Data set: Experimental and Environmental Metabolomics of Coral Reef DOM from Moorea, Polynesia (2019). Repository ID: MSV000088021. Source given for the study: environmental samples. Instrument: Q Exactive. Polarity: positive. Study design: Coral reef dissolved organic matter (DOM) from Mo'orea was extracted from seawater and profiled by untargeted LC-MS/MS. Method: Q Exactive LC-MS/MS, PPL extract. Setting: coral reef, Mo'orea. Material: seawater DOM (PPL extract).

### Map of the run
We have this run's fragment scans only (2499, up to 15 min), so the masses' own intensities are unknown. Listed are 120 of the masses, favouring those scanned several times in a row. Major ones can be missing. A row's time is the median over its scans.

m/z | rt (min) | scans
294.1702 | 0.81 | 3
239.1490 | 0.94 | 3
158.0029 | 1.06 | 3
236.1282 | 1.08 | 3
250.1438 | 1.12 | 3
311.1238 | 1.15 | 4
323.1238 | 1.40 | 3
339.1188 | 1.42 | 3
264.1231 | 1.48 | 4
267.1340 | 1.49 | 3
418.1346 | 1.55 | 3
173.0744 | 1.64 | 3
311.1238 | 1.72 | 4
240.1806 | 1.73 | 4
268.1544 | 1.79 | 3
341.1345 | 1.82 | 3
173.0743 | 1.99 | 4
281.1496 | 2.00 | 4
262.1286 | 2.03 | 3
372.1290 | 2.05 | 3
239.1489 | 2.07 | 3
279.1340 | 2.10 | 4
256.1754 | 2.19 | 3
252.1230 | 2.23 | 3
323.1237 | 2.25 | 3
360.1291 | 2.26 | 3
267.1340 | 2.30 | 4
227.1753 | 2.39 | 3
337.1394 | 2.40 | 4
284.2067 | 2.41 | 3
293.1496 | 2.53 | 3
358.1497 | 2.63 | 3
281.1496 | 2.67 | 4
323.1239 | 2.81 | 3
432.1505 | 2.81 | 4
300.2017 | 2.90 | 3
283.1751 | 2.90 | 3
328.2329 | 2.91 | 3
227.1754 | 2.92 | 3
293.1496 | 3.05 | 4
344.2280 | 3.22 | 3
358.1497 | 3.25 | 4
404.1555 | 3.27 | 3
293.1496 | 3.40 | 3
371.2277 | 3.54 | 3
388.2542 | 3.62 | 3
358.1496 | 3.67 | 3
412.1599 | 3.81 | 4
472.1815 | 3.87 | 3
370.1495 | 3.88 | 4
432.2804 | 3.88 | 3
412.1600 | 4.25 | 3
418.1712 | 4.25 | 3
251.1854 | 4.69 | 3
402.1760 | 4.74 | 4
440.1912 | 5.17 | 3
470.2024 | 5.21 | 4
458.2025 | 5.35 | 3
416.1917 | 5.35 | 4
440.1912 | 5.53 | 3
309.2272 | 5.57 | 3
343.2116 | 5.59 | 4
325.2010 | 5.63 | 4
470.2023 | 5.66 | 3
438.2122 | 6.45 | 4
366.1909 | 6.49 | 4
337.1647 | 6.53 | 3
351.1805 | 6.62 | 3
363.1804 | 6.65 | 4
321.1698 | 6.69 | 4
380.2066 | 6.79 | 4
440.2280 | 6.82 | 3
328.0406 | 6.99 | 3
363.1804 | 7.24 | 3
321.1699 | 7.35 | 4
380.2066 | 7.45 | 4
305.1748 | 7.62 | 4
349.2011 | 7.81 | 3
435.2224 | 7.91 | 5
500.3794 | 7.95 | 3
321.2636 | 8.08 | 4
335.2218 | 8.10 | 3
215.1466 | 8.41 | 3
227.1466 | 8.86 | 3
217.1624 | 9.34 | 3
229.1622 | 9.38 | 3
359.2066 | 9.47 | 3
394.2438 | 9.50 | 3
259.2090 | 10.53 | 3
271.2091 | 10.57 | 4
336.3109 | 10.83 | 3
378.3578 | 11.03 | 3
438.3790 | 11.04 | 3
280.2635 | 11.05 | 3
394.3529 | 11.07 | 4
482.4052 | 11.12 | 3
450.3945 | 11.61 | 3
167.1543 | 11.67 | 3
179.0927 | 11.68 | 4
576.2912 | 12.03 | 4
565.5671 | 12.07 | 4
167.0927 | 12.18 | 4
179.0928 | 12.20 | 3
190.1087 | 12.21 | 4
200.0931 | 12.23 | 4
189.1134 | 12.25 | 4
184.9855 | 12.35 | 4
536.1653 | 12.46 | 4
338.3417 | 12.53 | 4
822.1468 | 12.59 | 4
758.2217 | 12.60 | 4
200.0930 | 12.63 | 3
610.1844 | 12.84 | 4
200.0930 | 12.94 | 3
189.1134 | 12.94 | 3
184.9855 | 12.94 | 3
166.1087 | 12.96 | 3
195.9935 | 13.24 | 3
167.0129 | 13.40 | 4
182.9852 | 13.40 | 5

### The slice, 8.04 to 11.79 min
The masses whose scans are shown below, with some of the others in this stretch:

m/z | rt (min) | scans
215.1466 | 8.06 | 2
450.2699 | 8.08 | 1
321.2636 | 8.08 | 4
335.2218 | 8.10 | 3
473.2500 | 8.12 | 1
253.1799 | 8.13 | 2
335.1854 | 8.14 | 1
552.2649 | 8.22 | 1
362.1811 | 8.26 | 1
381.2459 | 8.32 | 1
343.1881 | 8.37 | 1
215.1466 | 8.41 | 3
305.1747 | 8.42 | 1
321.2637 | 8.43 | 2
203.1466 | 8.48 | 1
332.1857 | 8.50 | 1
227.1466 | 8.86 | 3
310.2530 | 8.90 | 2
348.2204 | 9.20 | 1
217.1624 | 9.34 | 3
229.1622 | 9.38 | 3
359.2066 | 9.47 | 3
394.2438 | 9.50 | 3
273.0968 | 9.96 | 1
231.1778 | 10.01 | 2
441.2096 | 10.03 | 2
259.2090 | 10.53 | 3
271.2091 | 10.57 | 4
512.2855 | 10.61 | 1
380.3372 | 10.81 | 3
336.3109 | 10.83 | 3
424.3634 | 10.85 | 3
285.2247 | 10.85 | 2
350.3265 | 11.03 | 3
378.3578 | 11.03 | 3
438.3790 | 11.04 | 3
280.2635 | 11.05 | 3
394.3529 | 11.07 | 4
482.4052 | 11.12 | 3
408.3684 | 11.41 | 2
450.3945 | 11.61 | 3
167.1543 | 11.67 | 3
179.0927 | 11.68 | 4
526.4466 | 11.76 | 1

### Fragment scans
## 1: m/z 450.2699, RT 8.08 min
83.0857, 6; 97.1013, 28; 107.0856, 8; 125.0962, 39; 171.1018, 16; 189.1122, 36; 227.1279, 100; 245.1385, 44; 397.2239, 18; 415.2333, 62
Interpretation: Best ion formula, uncertain: C21H40NO9+.
Peaks: m/z 83.0857 C6H11+; m/z 97.1013 C7H13+; m/z 107.0856 C8H11+; m/z 125.0962 C8H13O+; m/z 171.1018 C9H15O3+; m/z 189.1122 C9H17O4+; m/z 227.1279 C12H19O4+; m/z 245.1385 C12H21O5+; m/z 415.2333 C21H35O8+

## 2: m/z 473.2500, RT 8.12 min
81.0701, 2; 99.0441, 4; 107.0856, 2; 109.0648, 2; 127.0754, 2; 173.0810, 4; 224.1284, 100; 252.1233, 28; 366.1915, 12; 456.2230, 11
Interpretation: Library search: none. Formula candidates: C22H37N2O9+ 0.60; C23H41N2O4S2+ 0.38. Under C22H37N2O9+: fragments: 456.2230 C22H34NO9+, 366.1915 C19H28NO6+, 252.1233 C13H18NO4+, 224.1284 C12H18NO3+, 99.0441 C5H7O2+. Losses from the precursor: NH3 to 456.2230.

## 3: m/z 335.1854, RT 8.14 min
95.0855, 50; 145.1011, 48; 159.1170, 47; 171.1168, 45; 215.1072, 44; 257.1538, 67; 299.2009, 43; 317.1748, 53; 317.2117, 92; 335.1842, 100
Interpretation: Ion formula C19H27O5+; adduct and structure open.
Peaks: m/z 95.0855 C7H11+; m/z 145.1011 C11H13+; m/z 159.1170 C12H15+; m/z 171.1168 C13H15+; m/z 215.1072 C14H15O2+; m/z 257.1538 C17H21O2+; m/z 317.1748 C19H25O4+; m/z 335.1842 precursor

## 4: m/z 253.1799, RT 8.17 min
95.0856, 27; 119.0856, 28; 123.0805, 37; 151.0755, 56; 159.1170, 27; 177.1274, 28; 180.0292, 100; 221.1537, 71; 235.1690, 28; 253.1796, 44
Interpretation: Likely formula C15H24O3 ([M+H]+, ion C15H25O3+).
Peaks: m/z 95.0856 C7H11+; m/z 119.0856 C9H11+; m/z 123.0805 C8H11O+; m/z 151.0755 C9H11O2+; m/z 159.1170 C12H15+; m/z 177.1274 C12H17O+; m/z 221.1537 C14H21O2+; m/z 235.1690 C15H23O2+; m/z 253.1796 precursor

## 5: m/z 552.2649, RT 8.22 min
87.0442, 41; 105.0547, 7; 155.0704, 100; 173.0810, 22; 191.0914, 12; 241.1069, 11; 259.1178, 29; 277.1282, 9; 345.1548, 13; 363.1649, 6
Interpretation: Likely CC(O)CC(=O)OC(C)CC(=O)OC(C)CC(=O)OC(C)CC(=O)OC(C)CC(=O)OC(C)CC(=O)O (C24H38O13, [M+NH4]+). Class: Carboxylic acids and derivatives.
Peaks: m/z 87.0442 C4H7O2+; m/z 105.0547 C4H9O3+; m/z 155.0704 C8H11O3+; m/z 173.0810 C8H13O4+; m/z 191.0914 C8H15O5+; m/z 241.1069 C12H17O5+; m/z 259.1178 C12H19O6+; m/z 277.1282 C12H21O7+; m/z 345.1548 C16H25O8+; m/z 363.1649 C16H27O9+
Ranked candidates for C24H38O13 [M+NH4]+: CC(O)CC(=O)OC(C)CC(=O)OC(C)CC(=O)OC(C)CC(=O)OC(C)CC(=O)OC(C)CC(=O)O, p=0.76; none of these, p=0.24

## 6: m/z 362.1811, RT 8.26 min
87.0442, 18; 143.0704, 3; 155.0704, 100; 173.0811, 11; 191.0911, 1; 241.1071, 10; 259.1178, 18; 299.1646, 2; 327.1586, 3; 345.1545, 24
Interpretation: [M+NH4]+ of C16H24O8; best candidate, uncertain: CC1CC(=O)OC(C)CC(=O)OC(C)CC(=O)OC(C)CC(=O)O1.
Peaks: m/z 87.0442 C4H7O2+; m/z 155.0704 C8H11O3+; m/z 173.0811 C8H13O4+; m/z 241.1071 C12H17O5+; m/z 259.1178 C12H19O6+; m/z 345.1545 C16H25O8+
Ranked candidates for C16H24O8 [M+NH4]+: CC1CC(=O)OC(C)CC(=O)OC(C)CC(=O)OC(C)CC(=O)O1, p=0.60; none of these, p=0.40

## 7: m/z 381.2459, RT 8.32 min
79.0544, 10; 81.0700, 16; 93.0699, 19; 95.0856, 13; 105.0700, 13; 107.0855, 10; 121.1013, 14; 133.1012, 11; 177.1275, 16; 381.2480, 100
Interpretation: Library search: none. Formula candidates: C22H37O3S+ 0.56. Under C22H37O3S+: fragment formulas: 177.1275 C12H17O+, 133.1012 C10H13+, 121.1013 C9H13+, 107.0855 C8H11+, 105.0700 C8H9+, 95.0856 C7H11+, 93.0699 C7H9+, 81.0700 C6H9+, 79.0544 C6H7+.

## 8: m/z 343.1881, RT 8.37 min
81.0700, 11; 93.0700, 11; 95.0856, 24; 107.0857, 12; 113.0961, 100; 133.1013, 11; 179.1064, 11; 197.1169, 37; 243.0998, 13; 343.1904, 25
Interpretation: Best ion formula, uncertain: C14H32O7P+.
Peaks: m/z 81.0700 C6H9+; m/z 93.0700 C7H9+; m/z 95.0856 C7H11+; m/z 107.0857 C8H11+; m/z 113.0961 C7H13O+; m/z 133.1013 C10H13+; m/z 179.1064 C11H15O2+; m/z 197.1169 C11H17O3+; m/z 243.0998 C8H20O6P+; m/z 343.1904 precursor

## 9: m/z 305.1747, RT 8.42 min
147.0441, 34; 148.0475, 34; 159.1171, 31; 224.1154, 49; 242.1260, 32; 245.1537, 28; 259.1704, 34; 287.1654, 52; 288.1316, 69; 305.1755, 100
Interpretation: Best ion formula, uncertain: C18H25O4+.
Peaks: m/z 147.0441 C9H7O2+; m/z 159.1171 C12H15+; m/z 245.1537 C16H21O2+; m/z 259.1704 C17H23O2+; m/z 305.1755 precursor

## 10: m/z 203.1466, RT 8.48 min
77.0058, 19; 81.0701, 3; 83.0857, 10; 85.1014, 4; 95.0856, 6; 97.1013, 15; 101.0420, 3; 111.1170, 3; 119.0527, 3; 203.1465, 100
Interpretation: Likely formula C11H22OS ([M+H]+, ion C11H23OS+).
Peaks: m/z 77.0058 C2H5OS+; m/z 81.0701 C6H9+; m/z 83.0857 C6H11+; m/z 85.1014 C6H13+; m/z 95.0856 C7H11+; m/z 97.1013 C7H13+; m/z 101.0420 C5H9S+; m/z 111.1170 C8H15+; m/z 119.0527 C5H11OS+; m/z 203.1465 precursor

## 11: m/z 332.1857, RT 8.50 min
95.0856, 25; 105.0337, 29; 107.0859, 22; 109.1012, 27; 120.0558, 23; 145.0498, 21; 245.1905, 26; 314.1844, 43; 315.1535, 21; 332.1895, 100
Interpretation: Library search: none. No confident formula. Small ions: 145.0498 C6H9O4+, 120.0558 C6H6N3+, 109.1012 C8H13+, 107.0859 C8H11+, 95.0856 C7H11+.

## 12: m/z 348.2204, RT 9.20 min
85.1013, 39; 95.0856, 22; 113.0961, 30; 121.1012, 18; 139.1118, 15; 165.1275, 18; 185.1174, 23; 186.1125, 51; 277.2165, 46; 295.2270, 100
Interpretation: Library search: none. No confident formula. Small ions: 139.1118 C9H15O+, 121.1012 C9H13+, 113.0961 C7H13O+, 95.0856 C7H11+, 85.1013 C6H13+.

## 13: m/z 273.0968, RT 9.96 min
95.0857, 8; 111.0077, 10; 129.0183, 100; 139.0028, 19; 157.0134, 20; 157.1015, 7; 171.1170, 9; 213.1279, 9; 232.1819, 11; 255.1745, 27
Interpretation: Best ion formula, uncertain: C12H17O7+.
Peaks: m/z 95.0857 C7H11+; m/z 111.0077 C5H3O3+; m/z 129.0183 C5H5O4+; m/z 157.0134 C6H5O5+

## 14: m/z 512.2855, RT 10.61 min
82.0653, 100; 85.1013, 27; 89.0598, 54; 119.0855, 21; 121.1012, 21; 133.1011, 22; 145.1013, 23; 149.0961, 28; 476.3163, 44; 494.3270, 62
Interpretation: Best ion formula, uncertain: C26H42NO9+.
Peaks: m/z 82.0653 C5H8N+; m/z 85.1013 C6H13+; m/z 89.0598 C4H9O2+; m/z 119.0855 C9H11+; m/z 121.1012 C9H13+; m/z 133.1011 C10H13+; m/z 145.1013 C11H13+; m/z 149.0961 C10H13O+

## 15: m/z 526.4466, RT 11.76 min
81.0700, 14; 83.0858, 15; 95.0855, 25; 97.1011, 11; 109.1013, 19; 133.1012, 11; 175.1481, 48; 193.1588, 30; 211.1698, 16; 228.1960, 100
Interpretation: Best ion formula, uncertain: C31H60NO5+. The call may need more than this one scan.
Peaks: m/z 81.0700 C6H9+; m/z 83.0858 C6H11+; m/z 95.0855 C7H11+; m/z 97.1011 C7H13+; m/z 109.1013 C8H13+; m/z 133.1012 C10H13+; m/z 175.1481 C13H19+; m/z 193.1588 C13H21O+; m/z 211.1698 C13H23O2+; m/z 228.1960 C13H26NO2+

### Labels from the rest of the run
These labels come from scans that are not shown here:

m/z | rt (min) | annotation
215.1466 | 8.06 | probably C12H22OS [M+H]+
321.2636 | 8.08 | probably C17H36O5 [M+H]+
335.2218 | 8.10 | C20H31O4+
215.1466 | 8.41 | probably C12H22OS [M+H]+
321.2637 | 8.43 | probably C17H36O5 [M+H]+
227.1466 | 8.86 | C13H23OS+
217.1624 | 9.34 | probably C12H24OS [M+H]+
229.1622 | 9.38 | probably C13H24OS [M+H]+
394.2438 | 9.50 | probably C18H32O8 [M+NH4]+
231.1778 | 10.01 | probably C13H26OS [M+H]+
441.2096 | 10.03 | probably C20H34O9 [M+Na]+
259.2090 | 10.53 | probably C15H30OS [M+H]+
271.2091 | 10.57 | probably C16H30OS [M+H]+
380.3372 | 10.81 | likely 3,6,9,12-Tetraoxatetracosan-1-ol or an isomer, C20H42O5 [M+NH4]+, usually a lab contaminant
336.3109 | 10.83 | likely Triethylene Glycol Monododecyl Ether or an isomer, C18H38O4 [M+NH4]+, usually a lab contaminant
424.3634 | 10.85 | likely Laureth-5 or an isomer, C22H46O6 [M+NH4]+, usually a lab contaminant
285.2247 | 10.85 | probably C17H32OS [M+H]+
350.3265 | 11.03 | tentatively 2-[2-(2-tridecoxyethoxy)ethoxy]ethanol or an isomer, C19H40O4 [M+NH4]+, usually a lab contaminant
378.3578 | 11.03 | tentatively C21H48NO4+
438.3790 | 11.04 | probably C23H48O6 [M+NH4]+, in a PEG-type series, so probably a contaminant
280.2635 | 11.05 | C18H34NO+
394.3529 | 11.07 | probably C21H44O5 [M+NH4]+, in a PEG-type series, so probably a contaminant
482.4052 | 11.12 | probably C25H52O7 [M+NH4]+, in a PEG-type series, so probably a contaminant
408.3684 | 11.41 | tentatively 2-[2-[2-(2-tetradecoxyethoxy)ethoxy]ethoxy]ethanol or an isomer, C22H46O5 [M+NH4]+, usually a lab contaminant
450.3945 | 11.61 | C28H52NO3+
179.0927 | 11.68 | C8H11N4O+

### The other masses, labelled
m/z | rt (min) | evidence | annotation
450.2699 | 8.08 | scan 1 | tentatively C21H40NO9+
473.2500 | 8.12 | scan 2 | unassigned
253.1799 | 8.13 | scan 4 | probably C15H24O3 [M+H]+
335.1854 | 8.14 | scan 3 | C19H27O5+
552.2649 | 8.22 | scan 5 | likely CC(O)CC(=O)OC(C)CC(=O)OC(C)CC(=O)OC(C)CC(=O)OC(C)CC(=O)OC(C)CC(=O)O, C24H38O13 [M+NH4]+, usually a lab contaminant
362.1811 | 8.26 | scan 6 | tentatively CC1CC(=O)OC(C)CC(=O)OC(C)CC(=O)OC(C)CC(=O)O1, C16H24O8 [M+NH4]+
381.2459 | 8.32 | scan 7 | unassigned
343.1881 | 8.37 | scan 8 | tentatively C14H32O7P+
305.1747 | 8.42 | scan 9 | tentatively C18H25O4+
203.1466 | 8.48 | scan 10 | probably C11H22OS [M+H]+
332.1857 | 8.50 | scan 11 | unassigned
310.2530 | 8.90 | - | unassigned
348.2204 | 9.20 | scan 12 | unassigned
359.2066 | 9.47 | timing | probably [M+H-H2O]+ of the molecule that gives 394.2438 (C18H32O8)
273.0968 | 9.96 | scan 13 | tentatively C12H17O7+
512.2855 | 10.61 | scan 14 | tentatively C26H42NO9+
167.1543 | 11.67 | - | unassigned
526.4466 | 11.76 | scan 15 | tentatively C31H60NO5+

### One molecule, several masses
- At 9.50 min, 2 masses probably come from one molecule, C18H32O8: 394.2438 [M+NH4]+ and 359.2066 [M+H-H2O]+.